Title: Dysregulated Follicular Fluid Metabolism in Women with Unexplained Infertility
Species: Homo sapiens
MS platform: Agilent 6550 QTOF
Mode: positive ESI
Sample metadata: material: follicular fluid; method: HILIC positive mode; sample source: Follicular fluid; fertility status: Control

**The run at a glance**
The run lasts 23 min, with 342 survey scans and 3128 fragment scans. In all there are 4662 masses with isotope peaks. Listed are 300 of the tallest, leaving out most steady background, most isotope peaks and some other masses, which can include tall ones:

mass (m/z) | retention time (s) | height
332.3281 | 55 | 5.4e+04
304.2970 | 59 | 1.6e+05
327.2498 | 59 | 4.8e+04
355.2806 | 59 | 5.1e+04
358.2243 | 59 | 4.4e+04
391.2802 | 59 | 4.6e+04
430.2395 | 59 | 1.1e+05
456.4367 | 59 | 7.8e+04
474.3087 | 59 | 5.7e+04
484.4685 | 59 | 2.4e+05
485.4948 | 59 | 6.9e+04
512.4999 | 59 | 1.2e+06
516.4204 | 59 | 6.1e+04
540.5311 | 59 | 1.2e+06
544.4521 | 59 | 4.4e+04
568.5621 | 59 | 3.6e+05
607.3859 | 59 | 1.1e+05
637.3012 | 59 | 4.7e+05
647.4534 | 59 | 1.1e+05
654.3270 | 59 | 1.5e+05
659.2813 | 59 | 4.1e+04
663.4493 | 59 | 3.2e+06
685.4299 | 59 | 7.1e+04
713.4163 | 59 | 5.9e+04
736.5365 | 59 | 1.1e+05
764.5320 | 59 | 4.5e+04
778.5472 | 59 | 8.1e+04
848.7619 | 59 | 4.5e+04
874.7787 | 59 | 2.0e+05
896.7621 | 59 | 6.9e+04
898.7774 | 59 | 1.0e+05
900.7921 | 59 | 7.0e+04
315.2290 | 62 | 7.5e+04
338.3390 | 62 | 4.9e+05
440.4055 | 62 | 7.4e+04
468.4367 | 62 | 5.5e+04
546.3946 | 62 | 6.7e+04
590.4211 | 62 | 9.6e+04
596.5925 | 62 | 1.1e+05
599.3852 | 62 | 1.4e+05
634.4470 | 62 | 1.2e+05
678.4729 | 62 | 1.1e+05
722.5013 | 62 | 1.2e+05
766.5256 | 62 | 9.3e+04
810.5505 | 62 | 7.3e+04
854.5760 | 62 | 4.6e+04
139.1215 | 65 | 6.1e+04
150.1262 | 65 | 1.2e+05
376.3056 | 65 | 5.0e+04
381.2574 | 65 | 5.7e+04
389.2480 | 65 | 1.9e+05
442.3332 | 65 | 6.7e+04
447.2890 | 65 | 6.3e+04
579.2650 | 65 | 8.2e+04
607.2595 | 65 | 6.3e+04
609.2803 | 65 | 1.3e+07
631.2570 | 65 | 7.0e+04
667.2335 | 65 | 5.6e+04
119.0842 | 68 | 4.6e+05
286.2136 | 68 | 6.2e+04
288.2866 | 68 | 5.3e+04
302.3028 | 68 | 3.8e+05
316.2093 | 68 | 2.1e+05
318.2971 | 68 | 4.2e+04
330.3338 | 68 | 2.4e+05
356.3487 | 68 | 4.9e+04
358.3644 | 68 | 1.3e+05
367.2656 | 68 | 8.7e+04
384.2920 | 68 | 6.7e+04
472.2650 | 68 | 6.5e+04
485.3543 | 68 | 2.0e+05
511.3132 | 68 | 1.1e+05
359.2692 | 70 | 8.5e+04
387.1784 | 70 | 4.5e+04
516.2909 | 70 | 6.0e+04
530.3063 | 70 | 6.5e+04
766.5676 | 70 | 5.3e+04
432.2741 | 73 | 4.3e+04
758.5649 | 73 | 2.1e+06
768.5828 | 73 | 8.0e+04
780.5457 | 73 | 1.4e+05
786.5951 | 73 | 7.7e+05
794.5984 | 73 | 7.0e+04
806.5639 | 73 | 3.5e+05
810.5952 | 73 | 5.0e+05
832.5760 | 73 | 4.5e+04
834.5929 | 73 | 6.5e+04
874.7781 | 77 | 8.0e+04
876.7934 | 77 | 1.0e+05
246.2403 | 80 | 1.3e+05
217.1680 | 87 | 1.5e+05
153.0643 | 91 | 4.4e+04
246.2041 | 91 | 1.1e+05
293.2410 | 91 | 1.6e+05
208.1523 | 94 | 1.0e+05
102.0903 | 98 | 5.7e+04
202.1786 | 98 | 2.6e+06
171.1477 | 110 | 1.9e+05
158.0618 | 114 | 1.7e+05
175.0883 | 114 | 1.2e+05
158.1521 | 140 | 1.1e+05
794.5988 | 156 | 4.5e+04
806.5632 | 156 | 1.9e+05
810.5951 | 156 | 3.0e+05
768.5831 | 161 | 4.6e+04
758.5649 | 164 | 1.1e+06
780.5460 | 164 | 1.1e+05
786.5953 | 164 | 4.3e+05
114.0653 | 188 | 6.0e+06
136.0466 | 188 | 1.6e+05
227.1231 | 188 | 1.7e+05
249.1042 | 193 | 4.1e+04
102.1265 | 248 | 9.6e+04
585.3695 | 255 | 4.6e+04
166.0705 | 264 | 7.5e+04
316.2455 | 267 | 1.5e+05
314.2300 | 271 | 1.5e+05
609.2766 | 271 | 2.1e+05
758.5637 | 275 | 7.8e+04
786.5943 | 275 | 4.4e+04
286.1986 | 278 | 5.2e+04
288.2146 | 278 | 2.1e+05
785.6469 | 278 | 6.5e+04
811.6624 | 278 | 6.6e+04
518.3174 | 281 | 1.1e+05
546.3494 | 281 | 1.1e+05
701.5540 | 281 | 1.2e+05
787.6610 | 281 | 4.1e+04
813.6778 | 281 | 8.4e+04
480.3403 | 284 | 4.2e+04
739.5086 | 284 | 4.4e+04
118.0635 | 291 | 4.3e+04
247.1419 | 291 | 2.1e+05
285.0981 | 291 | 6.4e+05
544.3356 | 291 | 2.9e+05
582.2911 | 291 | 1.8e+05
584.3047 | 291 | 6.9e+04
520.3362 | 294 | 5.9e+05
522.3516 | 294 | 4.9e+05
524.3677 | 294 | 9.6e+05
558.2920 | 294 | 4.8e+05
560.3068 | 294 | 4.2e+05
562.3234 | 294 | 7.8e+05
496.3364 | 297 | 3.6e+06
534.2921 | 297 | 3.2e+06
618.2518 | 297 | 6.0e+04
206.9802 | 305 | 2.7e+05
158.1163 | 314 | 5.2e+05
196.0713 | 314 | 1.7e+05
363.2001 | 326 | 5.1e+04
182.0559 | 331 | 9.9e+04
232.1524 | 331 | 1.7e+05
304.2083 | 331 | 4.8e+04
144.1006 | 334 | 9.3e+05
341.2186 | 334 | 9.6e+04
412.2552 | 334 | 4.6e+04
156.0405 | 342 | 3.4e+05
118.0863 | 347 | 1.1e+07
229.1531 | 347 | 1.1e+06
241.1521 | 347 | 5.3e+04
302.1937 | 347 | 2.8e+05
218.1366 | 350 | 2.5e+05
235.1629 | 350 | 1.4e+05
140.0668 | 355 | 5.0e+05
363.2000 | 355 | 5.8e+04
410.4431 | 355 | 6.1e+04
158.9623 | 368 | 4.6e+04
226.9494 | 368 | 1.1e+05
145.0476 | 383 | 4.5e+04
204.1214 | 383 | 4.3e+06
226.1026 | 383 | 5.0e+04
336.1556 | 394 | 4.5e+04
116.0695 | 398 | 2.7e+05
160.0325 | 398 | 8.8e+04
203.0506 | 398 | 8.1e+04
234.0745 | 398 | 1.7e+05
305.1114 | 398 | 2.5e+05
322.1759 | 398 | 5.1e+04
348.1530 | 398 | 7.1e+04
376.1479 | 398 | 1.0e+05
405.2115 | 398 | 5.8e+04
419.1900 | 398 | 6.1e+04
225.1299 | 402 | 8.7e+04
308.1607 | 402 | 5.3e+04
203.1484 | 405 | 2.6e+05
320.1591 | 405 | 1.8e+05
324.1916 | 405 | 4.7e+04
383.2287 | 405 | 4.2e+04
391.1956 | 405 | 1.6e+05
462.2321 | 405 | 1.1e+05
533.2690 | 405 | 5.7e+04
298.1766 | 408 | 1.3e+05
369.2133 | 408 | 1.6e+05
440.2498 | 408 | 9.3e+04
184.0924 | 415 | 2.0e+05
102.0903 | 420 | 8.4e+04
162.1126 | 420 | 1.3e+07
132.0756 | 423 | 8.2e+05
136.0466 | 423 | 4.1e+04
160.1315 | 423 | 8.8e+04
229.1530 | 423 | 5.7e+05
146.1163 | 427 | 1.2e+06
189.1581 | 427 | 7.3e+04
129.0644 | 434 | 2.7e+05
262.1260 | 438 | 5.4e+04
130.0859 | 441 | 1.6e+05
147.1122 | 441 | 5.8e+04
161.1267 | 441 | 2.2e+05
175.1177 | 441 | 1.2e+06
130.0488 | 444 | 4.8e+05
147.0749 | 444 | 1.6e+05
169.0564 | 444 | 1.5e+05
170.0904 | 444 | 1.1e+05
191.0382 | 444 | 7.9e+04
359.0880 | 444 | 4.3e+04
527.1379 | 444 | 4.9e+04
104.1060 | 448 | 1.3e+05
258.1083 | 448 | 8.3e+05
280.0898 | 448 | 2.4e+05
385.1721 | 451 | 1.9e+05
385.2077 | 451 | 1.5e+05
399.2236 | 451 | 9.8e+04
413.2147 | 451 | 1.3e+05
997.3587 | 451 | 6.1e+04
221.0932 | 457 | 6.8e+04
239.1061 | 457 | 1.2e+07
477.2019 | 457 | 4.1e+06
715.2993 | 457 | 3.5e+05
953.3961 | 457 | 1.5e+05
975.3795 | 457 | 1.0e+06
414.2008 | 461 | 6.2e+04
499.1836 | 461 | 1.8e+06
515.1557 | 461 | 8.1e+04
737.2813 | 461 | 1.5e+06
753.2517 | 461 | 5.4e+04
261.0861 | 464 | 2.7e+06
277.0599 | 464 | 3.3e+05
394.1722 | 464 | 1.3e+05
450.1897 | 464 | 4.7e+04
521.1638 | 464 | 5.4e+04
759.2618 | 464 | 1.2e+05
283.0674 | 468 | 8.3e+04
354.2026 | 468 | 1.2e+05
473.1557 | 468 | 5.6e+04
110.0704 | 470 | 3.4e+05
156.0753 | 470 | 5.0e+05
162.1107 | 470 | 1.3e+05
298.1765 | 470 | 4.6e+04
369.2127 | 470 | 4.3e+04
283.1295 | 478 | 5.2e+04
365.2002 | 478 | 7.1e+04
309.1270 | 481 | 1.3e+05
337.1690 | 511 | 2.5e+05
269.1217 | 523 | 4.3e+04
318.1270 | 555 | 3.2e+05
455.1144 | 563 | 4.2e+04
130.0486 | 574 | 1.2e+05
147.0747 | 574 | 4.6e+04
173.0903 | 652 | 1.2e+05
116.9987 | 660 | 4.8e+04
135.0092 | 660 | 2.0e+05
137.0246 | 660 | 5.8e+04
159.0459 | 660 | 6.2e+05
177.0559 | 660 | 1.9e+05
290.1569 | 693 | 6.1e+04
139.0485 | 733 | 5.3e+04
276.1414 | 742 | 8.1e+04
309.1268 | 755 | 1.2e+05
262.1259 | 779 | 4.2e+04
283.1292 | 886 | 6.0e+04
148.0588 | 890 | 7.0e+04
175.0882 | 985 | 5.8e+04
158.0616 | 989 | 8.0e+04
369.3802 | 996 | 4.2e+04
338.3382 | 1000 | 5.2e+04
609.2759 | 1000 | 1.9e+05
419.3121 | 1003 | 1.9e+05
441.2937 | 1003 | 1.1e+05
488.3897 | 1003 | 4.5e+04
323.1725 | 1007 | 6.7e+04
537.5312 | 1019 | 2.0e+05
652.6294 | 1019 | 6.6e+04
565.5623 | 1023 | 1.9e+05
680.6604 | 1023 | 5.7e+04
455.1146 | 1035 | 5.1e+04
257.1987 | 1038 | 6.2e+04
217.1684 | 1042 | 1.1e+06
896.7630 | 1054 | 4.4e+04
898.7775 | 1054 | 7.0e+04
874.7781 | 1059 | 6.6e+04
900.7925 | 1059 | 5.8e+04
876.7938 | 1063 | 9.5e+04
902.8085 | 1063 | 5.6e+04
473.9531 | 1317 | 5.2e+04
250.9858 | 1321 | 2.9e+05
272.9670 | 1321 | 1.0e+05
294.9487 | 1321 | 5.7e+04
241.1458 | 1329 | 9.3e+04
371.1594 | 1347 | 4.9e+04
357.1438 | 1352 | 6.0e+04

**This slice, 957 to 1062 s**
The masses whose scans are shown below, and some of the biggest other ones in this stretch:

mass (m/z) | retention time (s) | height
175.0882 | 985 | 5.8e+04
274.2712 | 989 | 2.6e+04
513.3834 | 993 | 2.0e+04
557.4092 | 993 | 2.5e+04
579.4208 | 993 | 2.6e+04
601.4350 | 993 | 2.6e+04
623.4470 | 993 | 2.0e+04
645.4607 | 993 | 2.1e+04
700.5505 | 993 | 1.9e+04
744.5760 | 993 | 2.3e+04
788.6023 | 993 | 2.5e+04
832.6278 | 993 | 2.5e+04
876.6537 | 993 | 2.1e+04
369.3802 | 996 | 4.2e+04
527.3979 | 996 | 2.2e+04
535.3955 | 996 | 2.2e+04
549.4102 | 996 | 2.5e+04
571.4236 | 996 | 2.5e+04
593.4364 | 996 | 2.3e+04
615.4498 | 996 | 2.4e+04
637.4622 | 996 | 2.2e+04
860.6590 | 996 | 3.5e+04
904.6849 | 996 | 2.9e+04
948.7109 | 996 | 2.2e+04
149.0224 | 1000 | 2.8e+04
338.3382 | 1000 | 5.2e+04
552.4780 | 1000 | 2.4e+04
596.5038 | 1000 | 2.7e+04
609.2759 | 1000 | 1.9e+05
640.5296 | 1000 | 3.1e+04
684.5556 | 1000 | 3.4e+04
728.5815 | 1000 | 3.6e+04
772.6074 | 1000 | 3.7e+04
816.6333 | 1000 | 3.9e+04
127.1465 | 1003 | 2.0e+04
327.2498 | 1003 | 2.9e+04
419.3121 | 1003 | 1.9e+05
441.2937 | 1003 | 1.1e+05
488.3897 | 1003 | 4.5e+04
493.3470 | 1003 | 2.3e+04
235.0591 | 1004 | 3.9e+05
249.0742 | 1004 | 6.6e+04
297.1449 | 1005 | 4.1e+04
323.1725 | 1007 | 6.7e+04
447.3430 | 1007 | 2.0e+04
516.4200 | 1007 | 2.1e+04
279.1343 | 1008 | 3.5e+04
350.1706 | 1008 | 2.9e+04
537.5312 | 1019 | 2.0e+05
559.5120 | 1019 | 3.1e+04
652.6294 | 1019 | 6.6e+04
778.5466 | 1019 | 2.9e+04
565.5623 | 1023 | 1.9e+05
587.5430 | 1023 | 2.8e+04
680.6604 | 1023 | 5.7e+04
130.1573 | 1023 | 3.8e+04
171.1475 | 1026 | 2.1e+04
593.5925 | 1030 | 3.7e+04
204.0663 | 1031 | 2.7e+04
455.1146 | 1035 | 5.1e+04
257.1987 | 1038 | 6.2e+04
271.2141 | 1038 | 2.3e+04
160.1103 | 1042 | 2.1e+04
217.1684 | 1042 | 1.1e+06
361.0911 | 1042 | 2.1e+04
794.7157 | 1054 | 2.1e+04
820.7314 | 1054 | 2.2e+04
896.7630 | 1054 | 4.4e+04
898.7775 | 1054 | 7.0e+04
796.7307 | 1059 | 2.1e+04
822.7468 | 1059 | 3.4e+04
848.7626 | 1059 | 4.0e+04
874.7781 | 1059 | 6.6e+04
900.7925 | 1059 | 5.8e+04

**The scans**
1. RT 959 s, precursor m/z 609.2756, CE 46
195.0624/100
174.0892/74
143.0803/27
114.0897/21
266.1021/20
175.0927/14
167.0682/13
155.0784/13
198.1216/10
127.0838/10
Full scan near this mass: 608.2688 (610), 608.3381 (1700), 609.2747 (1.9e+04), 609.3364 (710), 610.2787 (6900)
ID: Tentatively Reserpine, COC(=O)C1C2CC3c4[nH]c5cc(OC)ccc5c4CCN3CC2CC(OC(=O)c2cc(OC)c(OC)c(OC)c2)C1OC (C33H40N2O9, [M+H]+). Confidence 0.61.
Assigned peaks:
266.1021 C16H14N2O2+•
195.0624 C10H11O4+
174.0892 C11H12NO+
167.0682 C9H11O3+
143.0803 C6H11N2O2+
114.0897 C6H12NO+
Possible structures for C33H40N2O9 [M+H]+ (probability):
Reserpine, COC(=O)C1C2CC3c4[nH]c5cc(OC)ccc5c4CCN3CC2CC(OC(=O)c2cc(OC)c(OC)c(OC)c2)C1OC, p=0.61
Methoserpidine, COC(=O)C1C2CC3c4[nH]c5ccc(OC)cc5c4CCN3CC2CC(OC(=O)c2cc(OC)c(OC)c(OC)c2)C1OC, p=0.12
something else, p=0.27

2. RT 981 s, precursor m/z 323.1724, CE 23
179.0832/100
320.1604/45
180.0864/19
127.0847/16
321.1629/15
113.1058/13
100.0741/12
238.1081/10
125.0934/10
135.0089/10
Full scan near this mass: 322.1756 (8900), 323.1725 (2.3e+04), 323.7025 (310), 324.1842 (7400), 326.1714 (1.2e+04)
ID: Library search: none. Formula: undetermined. Small ions: 113.1058 C6H13N2+.

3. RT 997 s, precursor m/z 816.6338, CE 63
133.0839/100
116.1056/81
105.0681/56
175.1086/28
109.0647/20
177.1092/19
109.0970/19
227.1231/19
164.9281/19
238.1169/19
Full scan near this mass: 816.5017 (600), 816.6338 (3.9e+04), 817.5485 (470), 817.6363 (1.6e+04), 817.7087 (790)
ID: Best ion formula, uncertain: C42H90NO13+. This spectrum alone may not be enough to confirm it. Confidence 0.67.
Assigned peaks:
238.1169 C13H18O4+•
133.0839 C6H13O3+
109.0647 C7H9O+
105.0681 C8H9+

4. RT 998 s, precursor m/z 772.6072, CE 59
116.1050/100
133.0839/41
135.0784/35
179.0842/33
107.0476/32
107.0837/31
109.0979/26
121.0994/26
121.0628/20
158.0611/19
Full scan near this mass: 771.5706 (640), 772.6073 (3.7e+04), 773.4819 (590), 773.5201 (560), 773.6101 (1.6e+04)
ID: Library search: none. Formula: undetermined. Small ions: 121.0994 C9H13+, 107.0837 C8H11+.

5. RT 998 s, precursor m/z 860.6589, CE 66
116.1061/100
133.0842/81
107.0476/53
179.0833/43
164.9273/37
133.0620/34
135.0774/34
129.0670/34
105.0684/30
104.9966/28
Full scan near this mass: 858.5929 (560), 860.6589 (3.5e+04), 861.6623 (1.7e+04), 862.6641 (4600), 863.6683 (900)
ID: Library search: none. Formula: undetermined. Small ions: 116.1061 C6H14NO+, 105.0684 C8H9+.

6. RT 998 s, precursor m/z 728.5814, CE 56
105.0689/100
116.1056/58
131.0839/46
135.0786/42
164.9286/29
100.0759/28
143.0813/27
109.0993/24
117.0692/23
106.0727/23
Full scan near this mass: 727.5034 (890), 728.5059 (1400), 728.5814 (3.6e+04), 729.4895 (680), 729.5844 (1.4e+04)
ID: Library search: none. Formula: undetermined. Small ions: 131.0839 C10H11+, 117.0692 C9H9+, 105.0689 C8H9+.

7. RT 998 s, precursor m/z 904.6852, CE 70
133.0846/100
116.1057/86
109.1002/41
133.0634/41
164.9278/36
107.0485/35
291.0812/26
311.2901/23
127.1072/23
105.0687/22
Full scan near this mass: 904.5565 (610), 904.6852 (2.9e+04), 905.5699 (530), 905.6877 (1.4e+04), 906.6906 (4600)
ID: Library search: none. Formula: undetermined. Small ions: 109.1002 C8H13+, 107.0485 C7H7O+, 105.0687 C8H9+.

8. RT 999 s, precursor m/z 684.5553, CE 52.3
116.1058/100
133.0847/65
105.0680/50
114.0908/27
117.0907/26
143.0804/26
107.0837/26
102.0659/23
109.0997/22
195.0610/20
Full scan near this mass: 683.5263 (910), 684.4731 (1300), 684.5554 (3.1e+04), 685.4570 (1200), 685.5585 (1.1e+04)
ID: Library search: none. Formula: undetermined. Small ions: 143.0804 C6H11N2O2+, 117.0907 C6H13O2+, 114.0908 C6H12NO+, 109.0997 C8H13+, 107.0837 C8H11+.

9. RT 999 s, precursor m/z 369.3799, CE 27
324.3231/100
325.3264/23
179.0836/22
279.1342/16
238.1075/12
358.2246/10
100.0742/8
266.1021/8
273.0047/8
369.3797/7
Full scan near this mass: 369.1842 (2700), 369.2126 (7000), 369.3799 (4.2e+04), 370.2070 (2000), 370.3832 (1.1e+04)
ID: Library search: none. Formula candidates: C23H49N2O+, score 0.09. Mass differences fit C2H7N to 324.3231.

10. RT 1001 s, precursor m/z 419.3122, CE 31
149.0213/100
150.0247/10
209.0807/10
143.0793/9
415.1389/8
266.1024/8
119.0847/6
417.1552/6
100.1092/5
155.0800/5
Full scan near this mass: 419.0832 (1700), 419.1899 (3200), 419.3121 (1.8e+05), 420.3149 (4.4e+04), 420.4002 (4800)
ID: Best ion formula, uncertain: C26H43O4+. Confidence 0.81.
Assigned peaks:
149.0213 C8H5O3+
119.0847 C9H11+

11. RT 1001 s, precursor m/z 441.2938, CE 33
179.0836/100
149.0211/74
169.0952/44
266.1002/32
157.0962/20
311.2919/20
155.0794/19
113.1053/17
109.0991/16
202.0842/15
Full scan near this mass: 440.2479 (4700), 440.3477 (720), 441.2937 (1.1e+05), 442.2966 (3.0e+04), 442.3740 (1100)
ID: Best ion formula, uncertain: C26H42NaO4+. Another ion of the same compound would help confirm this. Much of the strong signal is not assigned to this ion.

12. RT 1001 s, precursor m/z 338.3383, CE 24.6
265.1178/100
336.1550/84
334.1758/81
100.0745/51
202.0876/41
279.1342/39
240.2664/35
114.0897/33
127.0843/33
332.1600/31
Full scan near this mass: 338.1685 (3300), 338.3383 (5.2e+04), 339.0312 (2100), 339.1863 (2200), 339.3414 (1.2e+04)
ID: The ion is C22H44NO+. A better scan would help confirm this. Much of the strong signal is not assigned to this ion.

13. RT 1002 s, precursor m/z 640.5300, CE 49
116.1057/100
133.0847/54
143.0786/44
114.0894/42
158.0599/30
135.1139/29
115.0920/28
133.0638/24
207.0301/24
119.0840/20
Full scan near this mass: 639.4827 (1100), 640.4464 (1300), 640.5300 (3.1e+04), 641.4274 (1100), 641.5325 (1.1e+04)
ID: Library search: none. Formula: undetermined. Small ions: 119.0840 C9H11+.

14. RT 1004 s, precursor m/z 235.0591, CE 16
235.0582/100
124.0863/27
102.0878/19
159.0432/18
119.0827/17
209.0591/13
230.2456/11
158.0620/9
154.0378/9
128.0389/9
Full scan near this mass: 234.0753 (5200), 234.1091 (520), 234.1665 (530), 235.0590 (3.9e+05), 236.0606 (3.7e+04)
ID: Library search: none. Formula: undetermined.

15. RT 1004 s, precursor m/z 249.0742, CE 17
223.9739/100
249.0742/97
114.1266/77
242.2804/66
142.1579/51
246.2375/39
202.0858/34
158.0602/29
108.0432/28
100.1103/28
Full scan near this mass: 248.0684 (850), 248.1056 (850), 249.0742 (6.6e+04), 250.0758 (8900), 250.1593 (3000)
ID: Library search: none. Formula: undetermined. Small ions: 100.1103 C6H14N+.

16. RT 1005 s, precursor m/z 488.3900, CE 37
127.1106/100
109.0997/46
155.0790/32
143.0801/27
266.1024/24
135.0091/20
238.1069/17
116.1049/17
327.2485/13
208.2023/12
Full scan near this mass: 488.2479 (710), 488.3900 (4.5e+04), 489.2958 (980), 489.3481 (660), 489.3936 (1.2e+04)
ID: The ion is C27H54NO6+. A better scan would help confirm this.

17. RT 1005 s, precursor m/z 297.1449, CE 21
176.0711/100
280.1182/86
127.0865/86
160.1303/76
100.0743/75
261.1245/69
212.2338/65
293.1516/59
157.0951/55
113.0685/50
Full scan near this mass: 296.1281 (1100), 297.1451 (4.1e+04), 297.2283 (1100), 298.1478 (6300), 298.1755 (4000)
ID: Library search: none. Formula: undetermined. Mass differences fit NH3 to 280.1182, 2 H2O to 261.1245. Small ions: 127.0865 C6H11N2O+.

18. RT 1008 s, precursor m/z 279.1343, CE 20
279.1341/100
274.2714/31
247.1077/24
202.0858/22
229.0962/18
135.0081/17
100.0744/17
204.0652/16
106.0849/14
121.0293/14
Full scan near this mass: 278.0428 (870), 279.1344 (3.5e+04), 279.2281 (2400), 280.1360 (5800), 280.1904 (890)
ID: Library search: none. Formula: undetermined. Mass differences fit CH4O to 247.1077. Small ions: 106.0849 C4H12NO2+.

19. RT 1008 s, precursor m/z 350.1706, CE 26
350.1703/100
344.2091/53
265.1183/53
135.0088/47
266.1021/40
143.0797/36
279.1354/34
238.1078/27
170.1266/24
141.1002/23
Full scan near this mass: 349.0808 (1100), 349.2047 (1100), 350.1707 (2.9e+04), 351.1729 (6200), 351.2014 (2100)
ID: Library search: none. Formula: undetermined. Small ions: 170.1266 C8H16N3O+, 143.0797 C6H11N2O2+.

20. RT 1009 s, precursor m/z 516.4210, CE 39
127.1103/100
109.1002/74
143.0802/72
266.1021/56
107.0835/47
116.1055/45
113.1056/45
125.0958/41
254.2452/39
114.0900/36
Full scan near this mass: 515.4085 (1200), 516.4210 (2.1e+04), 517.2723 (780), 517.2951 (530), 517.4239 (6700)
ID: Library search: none. Formula: undetermined. Small ions: 143.0802 C6H11N2O2+, 125.0958 C8H13O+, 113.1056 C6H13N2+, 109.1002 C8H13+.

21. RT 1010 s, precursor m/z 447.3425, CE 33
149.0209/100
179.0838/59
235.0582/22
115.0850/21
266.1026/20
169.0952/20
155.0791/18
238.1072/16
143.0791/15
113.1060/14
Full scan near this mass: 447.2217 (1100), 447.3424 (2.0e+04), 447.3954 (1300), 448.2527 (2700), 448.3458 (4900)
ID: Best ion formula, uncertain: C28H47O4+. Much of the strong signal is not assigned to this ion.

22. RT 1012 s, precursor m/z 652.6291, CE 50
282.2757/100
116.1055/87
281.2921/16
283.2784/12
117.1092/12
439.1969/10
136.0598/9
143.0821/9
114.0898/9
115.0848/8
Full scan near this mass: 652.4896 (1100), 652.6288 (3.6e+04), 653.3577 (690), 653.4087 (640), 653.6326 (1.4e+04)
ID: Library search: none. Formula: undetermined. Small ions: 115.0848 C5H11N2O+.

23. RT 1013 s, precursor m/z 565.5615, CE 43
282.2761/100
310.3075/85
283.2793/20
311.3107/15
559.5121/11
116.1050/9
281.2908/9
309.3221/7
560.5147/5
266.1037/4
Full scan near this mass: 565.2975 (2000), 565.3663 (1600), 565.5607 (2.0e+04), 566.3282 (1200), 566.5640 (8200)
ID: [M+H]+ of C36H72N2O2; a weak lead is N-[2-(hexadecanoylamino)ethyl]octadecanamide, CCCCCCCCCCCCCCCCCC(=O)NCCNC(=O)CCCCCCCCCCCCCCC or something close to it. Confidence 0.65. Likely class: Fatty Acyls.
Assigned peaks:
310.3075 C20H40NO+
309.3221 C20H41N2+
282.2761 C18H36NO+

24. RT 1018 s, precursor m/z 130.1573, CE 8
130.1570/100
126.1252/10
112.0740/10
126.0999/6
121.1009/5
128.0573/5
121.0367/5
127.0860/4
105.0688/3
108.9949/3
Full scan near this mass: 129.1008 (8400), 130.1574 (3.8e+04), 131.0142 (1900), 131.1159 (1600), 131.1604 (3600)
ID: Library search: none. Formula: undetermined.

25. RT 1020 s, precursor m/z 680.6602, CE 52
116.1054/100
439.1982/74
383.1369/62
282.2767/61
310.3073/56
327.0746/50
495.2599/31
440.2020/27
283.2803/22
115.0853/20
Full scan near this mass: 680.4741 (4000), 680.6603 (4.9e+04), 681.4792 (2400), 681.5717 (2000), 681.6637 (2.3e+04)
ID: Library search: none. Formula: undetermined. Small ions: 115.0853 C5H11N2O+.

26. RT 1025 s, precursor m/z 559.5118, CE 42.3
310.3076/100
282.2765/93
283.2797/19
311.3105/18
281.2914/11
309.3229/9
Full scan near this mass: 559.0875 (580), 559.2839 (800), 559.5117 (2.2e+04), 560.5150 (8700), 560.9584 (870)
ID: [M+Na]+ of C34H68N2O2; a weak lead is N-[2-(hexadecanoylamino)ethyl]hexadecanamide, CCCCCCCCCCCCCCCC(=O)NCCNC(=O)CCCCCCCCCCCCCCC or something close to it. Another ion of the same compound would help confirm this. Confidence 0.61.
Assigned peaks:
310.3076 C20H40NO+
309.3229 C20H41N2+
282.2765 C18H36NO+
281.2914 C18H37N2+

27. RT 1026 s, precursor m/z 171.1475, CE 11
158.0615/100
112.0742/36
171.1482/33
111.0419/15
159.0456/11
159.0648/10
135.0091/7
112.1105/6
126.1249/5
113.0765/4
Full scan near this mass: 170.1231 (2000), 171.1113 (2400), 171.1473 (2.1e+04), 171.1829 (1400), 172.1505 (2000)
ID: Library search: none. Formula: undetermined. Mass differences fit C3H9N to 112.0742. Small ions: 112.1105 C7H14N+.

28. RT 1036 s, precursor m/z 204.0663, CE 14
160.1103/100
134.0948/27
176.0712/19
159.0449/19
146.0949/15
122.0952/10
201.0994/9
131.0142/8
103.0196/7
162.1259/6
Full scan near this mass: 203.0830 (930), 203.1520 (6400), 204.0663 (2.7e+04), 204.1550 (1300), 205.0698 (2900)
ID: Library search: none. Formula: undetermined. Mass differences fit CO to 176.0712, CH3NO to 159.0449. Small ions: 122.0952 C8H12N+.

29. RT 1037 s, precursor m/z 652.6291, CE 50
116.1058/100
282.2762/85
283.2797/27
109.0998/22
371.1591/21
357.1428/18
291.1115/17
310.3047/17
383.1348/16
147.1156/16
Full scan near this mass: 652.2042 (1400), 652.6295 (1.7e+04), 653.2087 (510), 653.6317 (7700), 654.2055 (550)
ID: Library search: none. Formula: undetermined. Small ions: 147.1156 C11H15+, 109.0998 C8H13+.

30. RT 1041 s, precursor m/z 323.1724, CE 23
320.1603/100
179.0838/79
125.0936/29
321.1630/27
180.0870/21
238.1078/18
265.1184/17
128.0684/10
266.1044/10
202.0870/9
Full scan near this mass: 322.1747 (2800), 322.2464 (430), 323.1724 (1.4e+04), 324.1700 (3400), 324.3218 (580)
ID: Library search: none. Formula: undetermined.

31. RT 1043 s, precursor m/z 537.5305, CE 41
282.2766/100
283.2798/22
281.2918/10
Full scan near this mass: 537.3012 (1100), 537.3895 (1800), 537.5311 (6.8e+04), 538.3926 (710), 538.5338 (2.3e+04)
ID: This mass peaks at the same time as that of scan 26, and together they fit one molecule, C34H68N2O2, as [M+Na]+ there and [M+H]+ here. [M+H]+ of C34H68N2O2; a weak lead is N-[2-(hexadecanoylamino)ethyl]hexadecanamide, CCCCCCCCCCCCCCCC(=O)NCCNC(=O)CCCCCCCCCCCCCCC or something close to it. Confidence 0.65.
Assigned peaks:
282.2766 C18H36NO+
281.2918 C18H37N2+

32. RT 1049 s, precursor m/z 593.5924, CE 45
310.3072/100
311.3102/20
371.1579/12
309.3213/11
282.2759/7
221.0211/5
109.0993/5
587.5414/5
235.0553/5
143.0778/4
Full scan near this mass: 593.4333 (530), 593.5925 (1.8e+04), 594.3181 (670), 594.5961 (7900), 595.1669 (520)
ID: Likely formula C38H76N2O2 ([M+H]+, ion C38H77N2O2+). Confidence 0.91.
Assigned peaks:
310.3072 C20H40NO+
282.2759 C18H36NO+
Possible structures for C38H76N2O2 [M+H]+ (probability):
N-(2-aminoethyl)-N-octadecanoyloctadecanamide, CCCCCCCCCCCCCCCCCC(=O)N(CCN)C(=O)CCCCCCCCCCCCCCCCC, p=0.08
CCCCCCCCCCCCCCCCCC(=O)NCCNC(=O)CCCCCCCCCCCCCCCCC, p=0.07
something else, p=0.85

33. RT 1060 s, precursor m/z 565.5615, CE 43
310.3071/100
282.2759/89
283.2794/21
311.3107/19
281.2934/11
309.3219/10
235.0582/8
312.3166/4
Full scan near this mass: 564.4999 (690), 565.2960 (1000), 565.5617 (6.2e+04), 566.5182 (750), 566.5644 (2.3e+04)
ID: [M+H]+ of C36H72N2O2; a weak lead is N-[2-(hexadecanoylamino)ethyl]octadecanamide, CCCCCCCCCCCCCCCCCC(=O)NCCNC(=O)CCCCCCCCCCCCCCC or something close to it. Confidence 0.66. Likely class: Fatty Acyls.
Assigned peaks:
310.3071 C20H40NO+
282.2759 C18H36NO+
281.2934 C18H37N2+

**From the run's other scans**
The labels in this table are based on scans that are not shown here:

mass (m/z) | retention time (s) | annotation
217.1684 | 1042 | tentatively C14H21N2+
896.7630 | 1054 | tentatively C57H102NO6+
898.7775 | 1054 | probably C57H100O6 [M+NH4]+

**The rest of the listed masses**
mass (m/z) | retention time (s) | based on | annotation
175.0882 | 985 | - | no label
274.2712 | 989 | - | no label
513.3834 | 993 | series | likely an ethoxylated polymer, in a series with steps of C2H4O
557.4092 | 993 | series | likely an ethoxylated polymer, in a series with steps of C2H4O
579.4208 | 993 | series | likely an ethoxylated polymer, in a series with steps of C2H4O
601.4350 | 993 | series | likely an ethoxylated polymer, in a series with steps of C2H4O
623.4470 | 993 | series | likely an ethoxylated polymer, in a series with steps of C2H4O
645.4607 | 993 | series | likely an ethoxylated polymer, in a series with steps of C2H4O
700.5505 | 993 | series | likely an ethoxylated polymer, in a series with steps of C2H4O
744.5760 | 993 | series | likely an ethoxylated polymer, in a series with steps of C2H4O
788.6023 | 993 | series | likely an ethoxylated polymer, in a series with steps of C2H4O
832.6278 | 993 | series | likely an ethoxylated polymer, in a series with steps of C2H4O
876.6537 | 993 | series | likely an ethoxylated polymer, in a series with steps of C2H4O
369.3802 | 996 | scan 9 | no label
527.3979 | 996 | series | likely an ethoxylated polymer, in a series with steps of C2H4O
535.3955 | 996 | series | likely an ethoxylated polymer, in a series with steps of C2H4O
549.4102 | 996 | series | likely an ethoxylated polymer, in a series with steps of C2H4O
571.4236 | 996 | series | likely an ethoxylated polymer, in a series with steps of C2H4O
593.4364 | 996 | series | likely an ethoxylated polymer, in a series with steps of C2H4O
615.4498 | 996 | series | likely an ethoxylated polymer, in a series with steps of C2H4O
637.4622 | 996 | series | likely an ethoxylated polymer, in a series with steps of C2H4O
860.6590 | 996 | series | likely an ethoxylated polymer, in a series with steps of C2H4O
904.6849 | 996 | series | likely an ethoxylated polymer, in a series with steps of C2H4O
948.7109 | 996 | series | likely an ethoxylated polymer, in a series with steps of C2H4O
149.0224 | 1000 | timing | probably an in-source fragment of the molecule that gives 419.3121 (tentatively C26H43O4+)
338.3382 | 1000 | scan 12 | probably C22H44NO+ (the spectrum may be mixed)
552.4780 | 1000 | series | likely an ethoxylated polymer, in a series with steps of C2H4O
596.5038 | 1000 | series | likely an ethoxylated polymer, in a series with steps of C2H4O
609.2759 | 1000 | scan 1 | tentatively Reserpine, C33H40N2O9 [M+H]+, often an added standard
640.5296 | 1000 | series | likely an ethoxylated polymer, in a series with steps of C2H4O
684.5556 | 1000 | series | likely an ethoxylated polymer, in a series with steps of C2H4O
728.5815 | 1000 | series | likely an ethoxylated polymer, in a series with steps of C2H4O
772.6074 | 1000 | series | likely an ethoxylated polymer, in a series with steps of C2H4O
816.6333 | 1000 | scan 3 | tentatively C42H90NO13+, in a PEG-type series, so probably a contaminant
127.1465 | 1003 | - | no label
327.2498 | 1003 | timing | probably an in-source fragment of the molecule that gives 488.3897 (C27H54NO6+)
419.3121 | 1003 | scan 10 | tentatively C26H43O4+
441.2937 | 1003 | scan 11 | tentatively C26H42NaO4+ (the spectrum may be mixed)
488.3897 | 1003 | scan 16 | probably C27H54NO6+
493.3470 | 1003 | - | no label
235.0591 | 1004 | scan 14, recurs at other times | no label (perhaps background, or a peak's tail)
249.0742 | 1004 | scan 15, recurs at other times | no label (perhaps background, or a peak's tail)
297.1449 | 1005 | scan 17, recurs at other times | no label (perhaps background, or a peak's tail)
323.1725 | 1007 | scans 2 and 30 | no label
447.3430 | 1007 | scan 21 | tentatively C28H47O4+ (the spectrum may be mixed), in a PEG-type series, so probably a contaminant
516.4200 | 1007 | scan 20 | no label
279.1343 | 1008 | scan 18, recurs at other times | no label (perhaps background, or a peak's tail)
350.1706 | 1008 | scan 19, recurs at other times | no label (perhaps background, or a peak's tail)
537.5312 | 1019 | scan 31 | tentatively N-[2-(hexadecanoylamino)ethyl]hexadecanamide or an isomer, C34H68N2O2 [M+H]+, usually a lab contaminant
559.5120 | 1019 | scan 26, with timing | probably [M+Na]+ of the molecule that gives 537.5312 (tentatively N-[2-(hexadecanoylamino)ethyl]hexadecanamide or an isomer), usually a lab contaminant
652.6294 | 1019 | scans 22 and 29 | no label
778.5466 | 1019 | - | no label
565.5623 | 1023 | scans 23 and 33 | tentatively N-[2-(hexadecanoylamino)ethyl]octadecanamide or an isomer, C36H72N2O2 [M+H]+, usually a lab contaminant
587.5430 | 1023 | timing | probably [M+Na]+ of the molecule that gives 565.5623 (tentatively N-[2-(hexadecanoylamino)ethyl]octadecanamide or an isomer), usually a lab contaminant
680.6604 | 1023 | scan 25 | no label
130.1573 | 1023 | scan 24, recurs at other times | no label (perhaps background, or a peak's tail)
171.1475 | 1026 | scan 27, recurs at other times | no label (perhaps background, or a peak's tail)
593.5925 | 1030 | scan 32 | probably C38H76N2O2 [M+H]+
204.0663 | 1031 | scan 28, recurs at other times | no label (perhaps background, or a peak's tail)
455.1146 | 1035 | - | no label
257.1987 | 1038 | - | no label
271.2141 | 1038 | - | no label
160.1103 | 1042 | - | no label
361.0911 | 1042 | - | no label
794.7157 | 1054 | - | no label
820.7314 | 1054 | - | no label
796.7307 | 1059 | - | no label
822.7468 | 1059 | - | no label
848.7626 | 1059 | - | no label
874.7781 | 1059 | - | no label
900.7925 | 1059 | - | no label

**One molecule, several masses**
- At 1019 s, 2 masses probably come from one molecule, tentatively N-[2-(hexadecanoylamino)ethyl]hexadecanamide or an isomer (C34H68N2O2), usually a lab contaminant: 537.5312 [M+H]+ and 559.5120 [M+Na]+.
- At 1023 s, 2 masses probably come from one molecule, tentatively N-[2-(hexadecanoylamino)ethyl]octadecanamide or an isomer (C36H72N2O2), usually a lab contaminant: 565.5623 [M+H]+ and 587.5430 [M+Na]+.